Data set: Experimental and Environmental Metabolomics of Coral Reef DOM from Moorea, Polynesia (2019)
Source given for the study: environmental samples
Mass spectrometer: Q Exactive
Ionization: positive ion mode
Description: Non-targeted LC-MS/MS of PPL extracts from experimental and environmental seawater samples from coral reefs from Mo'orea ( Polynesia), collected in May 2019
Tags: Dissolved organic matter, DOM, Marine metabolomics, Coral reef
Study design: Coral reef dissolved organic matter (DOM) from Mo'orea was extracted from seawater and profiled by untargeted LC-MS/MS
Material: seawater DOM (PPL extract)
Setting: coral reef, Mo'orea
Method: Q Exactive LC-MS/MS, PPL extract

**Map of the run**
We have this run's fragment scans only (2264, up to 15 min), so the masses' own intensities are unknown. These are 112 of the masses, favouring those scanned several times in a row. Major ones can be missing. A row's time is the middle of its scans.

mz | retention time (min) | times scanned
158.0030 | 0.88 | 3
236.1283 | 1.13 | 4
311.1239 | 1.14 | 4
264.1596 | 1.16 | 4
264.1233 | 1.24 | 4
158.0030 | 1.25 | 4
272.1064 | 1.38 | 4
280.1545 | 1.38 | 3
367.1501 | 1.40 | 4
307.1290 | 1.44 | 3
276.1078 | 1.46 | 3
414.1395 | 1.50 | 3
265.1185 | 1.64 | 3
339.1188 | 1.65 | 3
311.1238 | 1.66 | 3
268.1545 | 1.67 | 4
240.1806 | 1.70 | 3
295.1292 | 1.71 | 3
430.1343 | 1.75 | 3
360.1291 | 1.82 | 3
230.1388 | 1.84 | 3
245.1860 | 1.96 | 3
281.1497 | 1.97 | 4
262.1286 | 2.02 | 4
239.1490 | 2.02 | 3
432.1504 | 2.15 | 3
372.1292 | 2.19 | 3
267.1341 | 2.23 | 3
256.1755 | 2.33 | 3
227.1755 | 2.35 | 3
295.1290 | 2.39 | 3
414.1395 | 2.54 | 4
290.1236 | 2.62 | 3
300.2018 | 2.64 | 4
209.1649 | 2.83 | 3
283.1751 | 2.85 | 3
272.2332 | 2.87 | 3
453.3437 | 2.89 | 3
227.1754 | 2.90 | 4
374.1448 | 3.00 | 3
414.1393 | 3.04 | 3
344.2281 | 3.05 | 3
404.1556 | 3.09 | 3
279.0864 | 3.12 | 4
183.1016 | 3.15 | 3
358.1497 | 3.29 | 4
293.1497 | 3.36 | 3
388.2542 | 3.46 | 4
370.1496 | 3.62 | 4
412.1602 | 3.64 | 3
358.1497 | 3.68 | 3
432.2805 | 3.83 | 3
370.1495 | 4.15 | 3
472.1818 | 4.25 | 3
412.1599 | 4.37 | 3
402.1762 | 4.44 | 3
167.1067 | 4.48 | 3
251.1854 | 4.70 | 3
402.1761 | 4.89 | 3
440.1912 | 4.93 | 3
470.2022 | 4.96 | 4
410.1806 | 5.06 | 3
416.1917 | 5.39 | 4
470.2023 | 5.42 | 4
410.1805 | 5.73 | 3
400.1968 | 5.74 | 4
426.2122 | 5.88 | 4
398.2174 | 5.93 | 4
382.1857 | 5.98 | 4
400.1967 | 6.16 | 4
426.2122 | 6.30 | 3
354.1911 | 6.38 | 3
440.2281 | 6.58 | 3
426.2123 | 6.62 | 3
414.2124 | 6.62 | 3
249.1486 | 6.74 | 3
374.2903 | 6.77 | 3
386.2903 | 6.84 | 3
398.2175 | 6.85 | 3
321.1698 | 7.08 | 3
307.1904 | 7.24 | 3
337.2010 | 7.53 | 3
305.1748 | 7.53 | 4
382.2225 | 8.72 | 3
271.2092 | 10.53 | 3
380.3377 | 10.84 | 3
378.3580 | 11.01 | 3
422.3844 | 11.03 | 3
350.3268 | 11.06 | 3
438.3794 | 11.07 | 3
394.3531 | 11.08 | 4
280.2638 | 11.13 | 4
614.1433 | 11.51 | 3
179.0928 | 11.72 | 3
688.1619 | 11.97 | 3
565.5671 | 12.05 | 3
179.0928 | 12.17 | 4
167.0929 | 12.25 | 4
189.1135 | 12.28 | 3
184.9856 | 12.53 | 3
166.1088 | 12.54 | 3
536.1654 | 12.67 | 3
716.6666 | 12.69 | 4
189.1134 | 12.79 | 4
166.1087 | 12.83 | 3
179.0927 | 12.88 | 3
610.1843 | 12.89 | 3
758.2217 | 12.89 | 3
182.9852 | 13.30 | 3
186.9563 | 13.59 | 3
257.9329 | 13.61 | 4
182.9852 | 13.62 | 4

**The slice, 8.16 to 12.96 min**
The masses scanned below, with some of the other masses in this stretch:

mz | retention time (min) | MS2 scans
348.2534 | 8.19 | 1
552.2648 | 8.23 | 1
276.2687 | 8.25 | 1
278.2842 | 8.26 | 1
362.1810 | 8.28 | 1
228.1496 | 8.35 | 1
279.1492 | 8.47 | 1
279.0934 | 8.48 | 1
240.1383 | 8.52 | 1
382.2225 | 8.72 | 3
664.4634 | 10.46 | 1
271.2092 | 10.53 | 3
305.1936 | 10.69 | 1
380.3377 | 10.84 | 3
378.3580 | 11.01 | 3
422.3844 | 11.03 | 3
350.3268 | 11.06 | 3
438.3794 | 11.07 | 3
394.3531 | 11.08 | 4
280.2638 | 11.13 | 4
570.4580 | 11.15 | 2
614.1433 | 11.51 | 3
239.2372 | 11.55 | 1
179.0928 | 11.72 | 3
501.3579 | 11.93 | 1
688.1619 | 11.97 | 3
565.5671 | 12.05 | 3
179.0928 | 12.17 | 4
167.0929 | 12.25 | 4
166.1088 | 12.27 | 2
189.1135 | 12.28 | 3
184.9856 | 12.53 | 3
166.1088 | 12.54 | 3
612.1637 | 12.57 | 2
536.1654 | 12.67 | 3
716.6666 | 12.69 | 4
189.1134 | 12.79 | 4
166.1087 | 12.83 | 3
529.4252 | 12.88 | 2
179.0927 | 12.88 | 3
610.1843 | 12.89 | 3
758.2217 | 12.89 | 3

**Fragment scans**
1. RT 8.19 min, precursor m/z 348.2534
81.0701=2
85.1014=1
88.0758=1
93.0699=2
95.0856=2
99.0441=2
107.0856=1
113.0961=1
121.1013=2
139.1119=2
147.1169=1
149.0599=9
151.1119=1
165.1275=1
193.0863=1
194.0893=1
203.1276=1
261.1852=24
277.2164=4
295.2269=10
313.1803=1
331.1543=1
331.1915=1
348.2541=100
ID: Composition C21H34NO3+; not identified further.
Assigned peaks: 81.0701 C6H9+ | 85.1014 C6H13+ | 88.0758 C4H10NO+ | 93.0699 C7H9+ | 95.0856 C7H11+ | 99.0441 C5H7O2+ | 107.0856 C8H11+ | 113.0961 C7H13O+ | 121.1013 C9H13+ | 139.1119 C9H15O+ | 147.1169 C11H15+ | 149.0599 C9H9O2+ | 151.1119 C10H15O+ | 165.1275 C11H17O+ | 193.0863 C11H13O3+ | 261.1852 C17H25O2+ | 277.2164 C18H29O2+ | 295.2269 C18H31O3+ | 348.2541 C21H34NO3+ (precursor)

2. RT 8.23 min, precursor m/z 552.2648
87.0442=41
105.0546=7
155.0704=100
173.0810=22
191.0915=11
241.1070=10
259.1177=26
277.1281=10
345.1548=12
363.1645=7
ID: Likely CC(O)CC(=O)OC(C)CC(=O)OC(C)CC(=O)OC(C)CC(=O)OC(C)CC(=O)OC(C)CC(=O)O (C24H38O13, [M+NH4]+).
Assigned peaks: 87.0442 C4H7O2+ | 105.0546 C4H9O3+ | 155.0704 C8H11O3+ | 173.0810 C8H13O4+ | 191.0915 C8H15O5+ | 241.1070 C12H17O5+ | 259.1177 C12H19O6+ | 277.1281 C12H21O7+ | 345.1548 C16H25O8+ | 363.1645 C16H27O9+
Possible structures for C24H38O13 [M+NH4]+ (probability): CC(O)CC(=O)OC(C)CC(=O)OC(C)CC(=O)OC(C)CC(=O)OC(C)CC(=O)OC(C)CC(=O)O: 76% | something else: 24%

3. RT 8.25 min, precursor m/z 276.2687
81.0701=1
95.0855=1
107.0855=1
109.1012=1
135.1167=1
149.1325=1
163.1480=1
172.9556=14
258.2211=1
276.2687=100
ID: Tentative composition C19H34N+.

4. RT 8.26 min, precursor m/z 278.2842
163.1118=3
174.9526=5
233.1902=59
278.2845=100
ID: Tentative composition C19H36N+.

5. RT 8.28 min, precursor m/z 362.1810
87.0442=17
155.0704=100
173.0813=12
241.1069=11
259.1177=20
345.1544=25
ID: Tentatively CC1CC(=O)OC(C)CC(=O)OC(C)CC(=O)OC(C)CC(=O)O1 (C16H24O8, [M+NH4]+).
Assigned peaks: 87.0442 C4H7O2+ | 155.0704 C8H11O3+ | 173.0813 C8H13O4+ | 241.1069 C12H17O5+ | 259.1177 C12H19O6+ | 345.1544 C16H25O8+
Possible structures for C16H24O8 [M+NH4]+ (probability): CC1CC(=O)OC(C)CC(=O)OC(C)CC(=O)OC(C)CC(=O)O1: 53% | something else: 47%

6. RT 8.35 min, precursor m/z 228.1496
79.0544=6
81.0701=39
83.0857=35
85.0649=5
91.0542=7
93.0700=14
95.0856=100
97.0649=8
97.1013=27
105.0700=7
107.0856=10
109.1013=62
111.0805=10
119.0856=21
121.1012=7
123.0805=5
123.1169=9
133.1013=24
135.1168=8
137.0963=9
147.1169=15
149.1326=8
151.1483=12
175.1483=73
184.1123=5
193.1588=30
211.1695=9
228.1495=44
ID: Tentative composition C14H18N3+.
Assigned peaks: 79.0544 C6H7+ | 81.0701 C6H9+ | 83.0857 C6H11+ | 91.0542 C7H7+ | 93.0700 C7H9+ | 95.0856 C7H11+ | 97.1013 C7H13+ | 105.0700 C8H9+ | 107.0856 C8H11+ | 109.1013 C8H13+ | 119.0856 C9H11+ | 121.1012 C9H13+ | 123.1169 C9H15+ | 133.1013 C10H13+ | 135.1168 C10H15+ | 147.1169 C11H15+ | 184.1123 C13H14N+ | 228.1495 C14H18N3+ (precursor)

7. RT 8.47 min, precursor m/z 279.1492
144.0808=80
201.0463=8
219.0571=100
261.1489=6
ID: Composition C18H19N2O+; not identified further.

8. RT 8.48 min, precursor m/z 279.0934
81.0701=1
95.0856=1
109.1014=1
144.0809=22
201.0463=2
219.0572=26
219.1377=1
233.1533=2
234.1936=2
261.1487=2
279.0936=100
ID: Tentative composition C18H16OP+.

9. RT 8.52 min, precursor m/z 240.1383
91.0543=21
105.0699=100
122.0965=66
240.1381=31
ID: Likely 2-phenyl-N-(2-phenylethyl)acetamide, O=C(Cc1ccccc1)NCCc1ccccc1 (C16H17NO, [M+H]+). Class: Benzene and substituted derivatives.
Assigned peaks: 91.0543 C7H7+ benzyl/tropylium | 105.0699 C8H9+ (piece *CCc1ccccc1) | 122.0965 C8H12N+ (piece *NCCc1ccccc1) | 240.1381 C16H18NO+ (precursor)
Possible structures for C16H17NO [M+H]+ (probability): 2-phenyl-N-(2-phenylethyl)acetamide, O=C(Cc1ccccc1)NCCc1ccccc1: 72% | something else: 28%

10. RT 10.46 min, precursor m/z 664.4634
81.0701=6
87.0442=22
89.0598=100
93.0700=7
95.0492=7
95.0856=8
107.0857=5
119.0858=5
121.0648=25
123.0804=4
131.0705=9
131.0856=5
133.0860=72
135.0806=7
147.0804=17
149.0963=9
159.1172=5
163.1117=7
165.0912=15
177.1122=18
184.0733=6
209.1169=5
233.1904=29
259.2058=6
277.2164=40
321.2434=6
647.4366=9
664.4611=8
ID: Ion C34H66NO11+, likely [M+NH4]+ of C34H62O11; structure open.
Assigned peaks: 81.0701 C6H9+ | 87.0442 C4H7O2+ | 89.0598 C4H9O2+ | 93.0700 C7H9+ | 95.0492 C6H7O+ | 95.0856 C7H11+ | 107.0857 C8H11+ | 119.0858 C9H11+ | 121.0648 C8H9O+ | 123.0804 C8H11O+ | 131.0705 C6H11O3+ | 131.0856 C10H11+ | 133.0860 C6H13O3+ | 135.0806 C9H11O+ | 147.0804 C10H11O+ | 149.0963 C10H13O+ | 159.1172 C12H15+ | 163.1117 C11H15O+ | 165.0912 C10H13O2+ | 177.1122 C8H17O4+ | 209.1169 C12H17O3+ | 233.1904 C16H25O+ | 259.2058 C18H27O+ | 277.2164 C18H29O2+ | 321.2434 C20H33O3+ | 647.4366 C34H63O11+ | 664.4611 C34H66NO11+ (precursor)
Possible structures for C34H62O11 [M+NH4]+ (probability): Oxtoxynol-10, CC(C)(C)CC(C)(C)c1ccc(OCCOCCOCCOCCOCCOCCOCCOCCOCCOCCO)cc1: 48% | CCCCCCCCc1ccc(OCCOCCOCCOCCOCCOCCOCCOCCOCCOCCO)cc1: 10% | something else: 42%

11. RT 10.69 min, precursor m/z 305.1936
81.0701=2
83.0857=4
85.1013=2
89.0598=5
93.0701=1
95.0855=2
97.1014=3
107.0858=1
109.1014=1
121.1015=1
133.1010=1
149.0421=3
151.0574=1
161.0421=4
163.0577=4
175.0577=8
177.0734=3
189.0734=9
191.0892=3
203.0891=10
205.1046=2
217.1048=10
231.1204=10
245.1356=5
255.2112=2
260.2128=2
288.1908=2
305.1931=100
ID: Level 4: C19H29OS+.
Assigned peaks: 81.0701 C6H9+ | 83.0857 C6H11+ | 85.1013 C6H13+ | 93.0701 C7H9+ | 95.0855 C7H11+ | 97.1014 C7H13+ | 107.0858 C8H11+ | 109.1014 C8H13+ | 121.1015 C9H13+ | 133.1010 C10H13+ | 149.0421 C9H9S+ | 151.0574 C9H11S+ | 161.0421 C10H9S+ | 163.0577 C10H11S+ | 175.0577 C11H11S+ | 177.0734 C11H13S+ | 189.0734 C12H13S+ | 191.0892 C12H15S+ | 203.0891 C13H15S+ | 205.1046 C13H17S+ | 217.1048 C14H17S+ | 231.1204 C15H19S+ | 245.1356 C16H21S+ | 255.2112 C19H27+ | 260.2128 C18H28O+• | 288.1908 C19H28S+• | 305.1931 C19H29OS+ (precursor)

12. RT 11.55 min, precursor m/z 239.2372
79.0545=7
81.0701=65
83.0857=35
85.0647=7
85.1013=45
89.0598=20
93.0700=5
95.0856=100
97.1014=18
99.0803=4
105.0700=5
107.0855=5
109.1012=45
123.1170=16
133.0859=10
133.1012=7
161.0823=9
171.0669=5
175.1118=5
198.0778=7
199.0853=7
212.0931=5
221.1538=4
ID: Composition C16H31O+; not identified further.
Assigned peaks: 79.0545 C6H7+ | 81.0701 C6H9+ | 83.0857 C6H11+ | 85.0647 C5H9O+ | 85.1013 C6H13+ | 93.0700 C7H9+ | 95.0856 C7H11+ | 97.1014 C7H13+ | 99.0803 C6H11O+ | 107.0855 C8H11+ | 109.1012 C8H13+ | 123.1170 C9H15+

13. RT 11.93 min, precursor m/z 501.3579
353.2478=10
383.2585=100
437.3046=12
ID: Composition C31H49O5+; not identified further.
Assigned peaks: 353.2478 C24H33O2+ | 383.2585 C25H35O3+ | 437.3046 C29H41O3+

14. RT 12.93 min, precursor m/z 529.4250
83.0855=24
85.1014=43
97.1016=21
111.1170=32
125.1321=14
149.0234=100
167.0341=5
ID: Composition C34H57O4+; not identified further. Class: Benzene and substituted derivatives.
Assigned peaks: 83.0855 C6H11+ | 85.1014 C6H13+ | 97.1016 C7H13+ | 111.1170 C8H15+ | 125.1321 C9H17+ | 149.0234 C8H5O3+ | 167.0341 C8H7O4+

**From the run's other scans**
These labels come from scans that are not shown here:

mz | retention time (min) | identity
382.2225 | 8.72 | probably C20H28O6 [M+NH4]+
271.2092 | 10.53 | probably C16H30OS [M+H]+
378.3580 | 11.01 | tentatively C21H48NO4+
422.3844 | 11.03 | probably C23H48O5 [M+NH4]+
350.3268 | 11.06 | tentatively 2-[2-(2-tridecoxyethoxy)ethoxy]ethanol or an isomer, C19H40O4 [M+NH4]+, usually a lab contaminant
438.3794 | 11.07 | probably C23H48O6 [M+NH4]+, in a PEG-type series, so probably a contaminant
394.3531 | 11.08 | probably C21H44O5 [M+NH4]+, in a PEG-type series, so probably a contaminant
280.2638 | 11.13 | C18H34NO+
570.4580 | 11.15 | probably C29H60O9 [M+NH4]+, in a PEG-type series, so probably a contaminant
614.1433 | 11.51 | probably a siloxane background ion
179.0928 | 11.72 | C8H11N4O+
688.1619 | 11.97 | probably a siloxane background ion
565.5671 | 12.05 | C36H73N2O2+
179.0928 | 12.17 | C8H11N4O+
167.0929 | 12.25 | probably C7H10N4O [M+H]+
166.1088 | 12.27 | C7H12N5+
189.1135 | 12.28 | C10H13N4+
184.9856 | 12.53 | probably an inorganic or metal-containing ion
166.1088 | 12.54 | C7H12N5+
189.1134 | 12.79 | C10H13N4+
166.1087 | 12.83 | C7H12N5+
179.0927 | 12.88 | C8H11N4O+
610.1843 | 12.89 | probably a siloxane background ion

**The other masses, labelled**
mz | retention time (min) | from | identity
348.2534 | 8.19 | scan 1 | C21H34NO3+
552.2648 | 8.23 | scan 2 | likely CC(O)CC(=O)OC(C)CC(=O)OC(C)CC(=O)OC(C)CC(=O)OC(C)CC(=O)OC(C)CC(=O)O, C24H38O13 [M+NH4]+, usually a lab contaminant
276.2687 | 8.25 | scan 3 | tentatively C19H34N+
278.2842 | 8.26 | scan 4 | tentatively C19H36N+
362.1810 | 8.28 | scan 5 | tentatively CC1CC(=O)OC(C)CC(=O)OC(C)CC(=O)OC(C)CC(=O)O1, C16H24O8 [M+NH4]+
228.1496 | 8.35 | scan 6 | tentatively C14H18N3+
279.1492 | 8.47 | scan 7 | probably C18H19N2O+
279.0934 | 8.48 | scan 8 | tentatively C18H16OP+
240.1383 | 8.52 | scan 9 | likely 2-phenyl-N-(2-phenylethyl)acetamide, C16H17NO [M+H]+
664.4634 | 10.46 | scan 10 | probably C34H62O11 [M+NH4]+
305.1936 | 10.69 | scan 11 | C19H29OS+
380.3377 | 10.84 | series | probably a PEG-type polymer or detergent, one of a series 44.026 Da apart in neutral mass
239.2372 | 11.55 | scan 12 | C16H31O+
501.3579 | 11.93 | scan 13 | C31H49O5+
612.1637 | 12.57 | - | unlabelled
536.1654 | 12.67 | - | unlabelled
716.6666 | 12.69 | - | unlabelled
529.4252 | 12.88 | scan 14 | C34H57O4+
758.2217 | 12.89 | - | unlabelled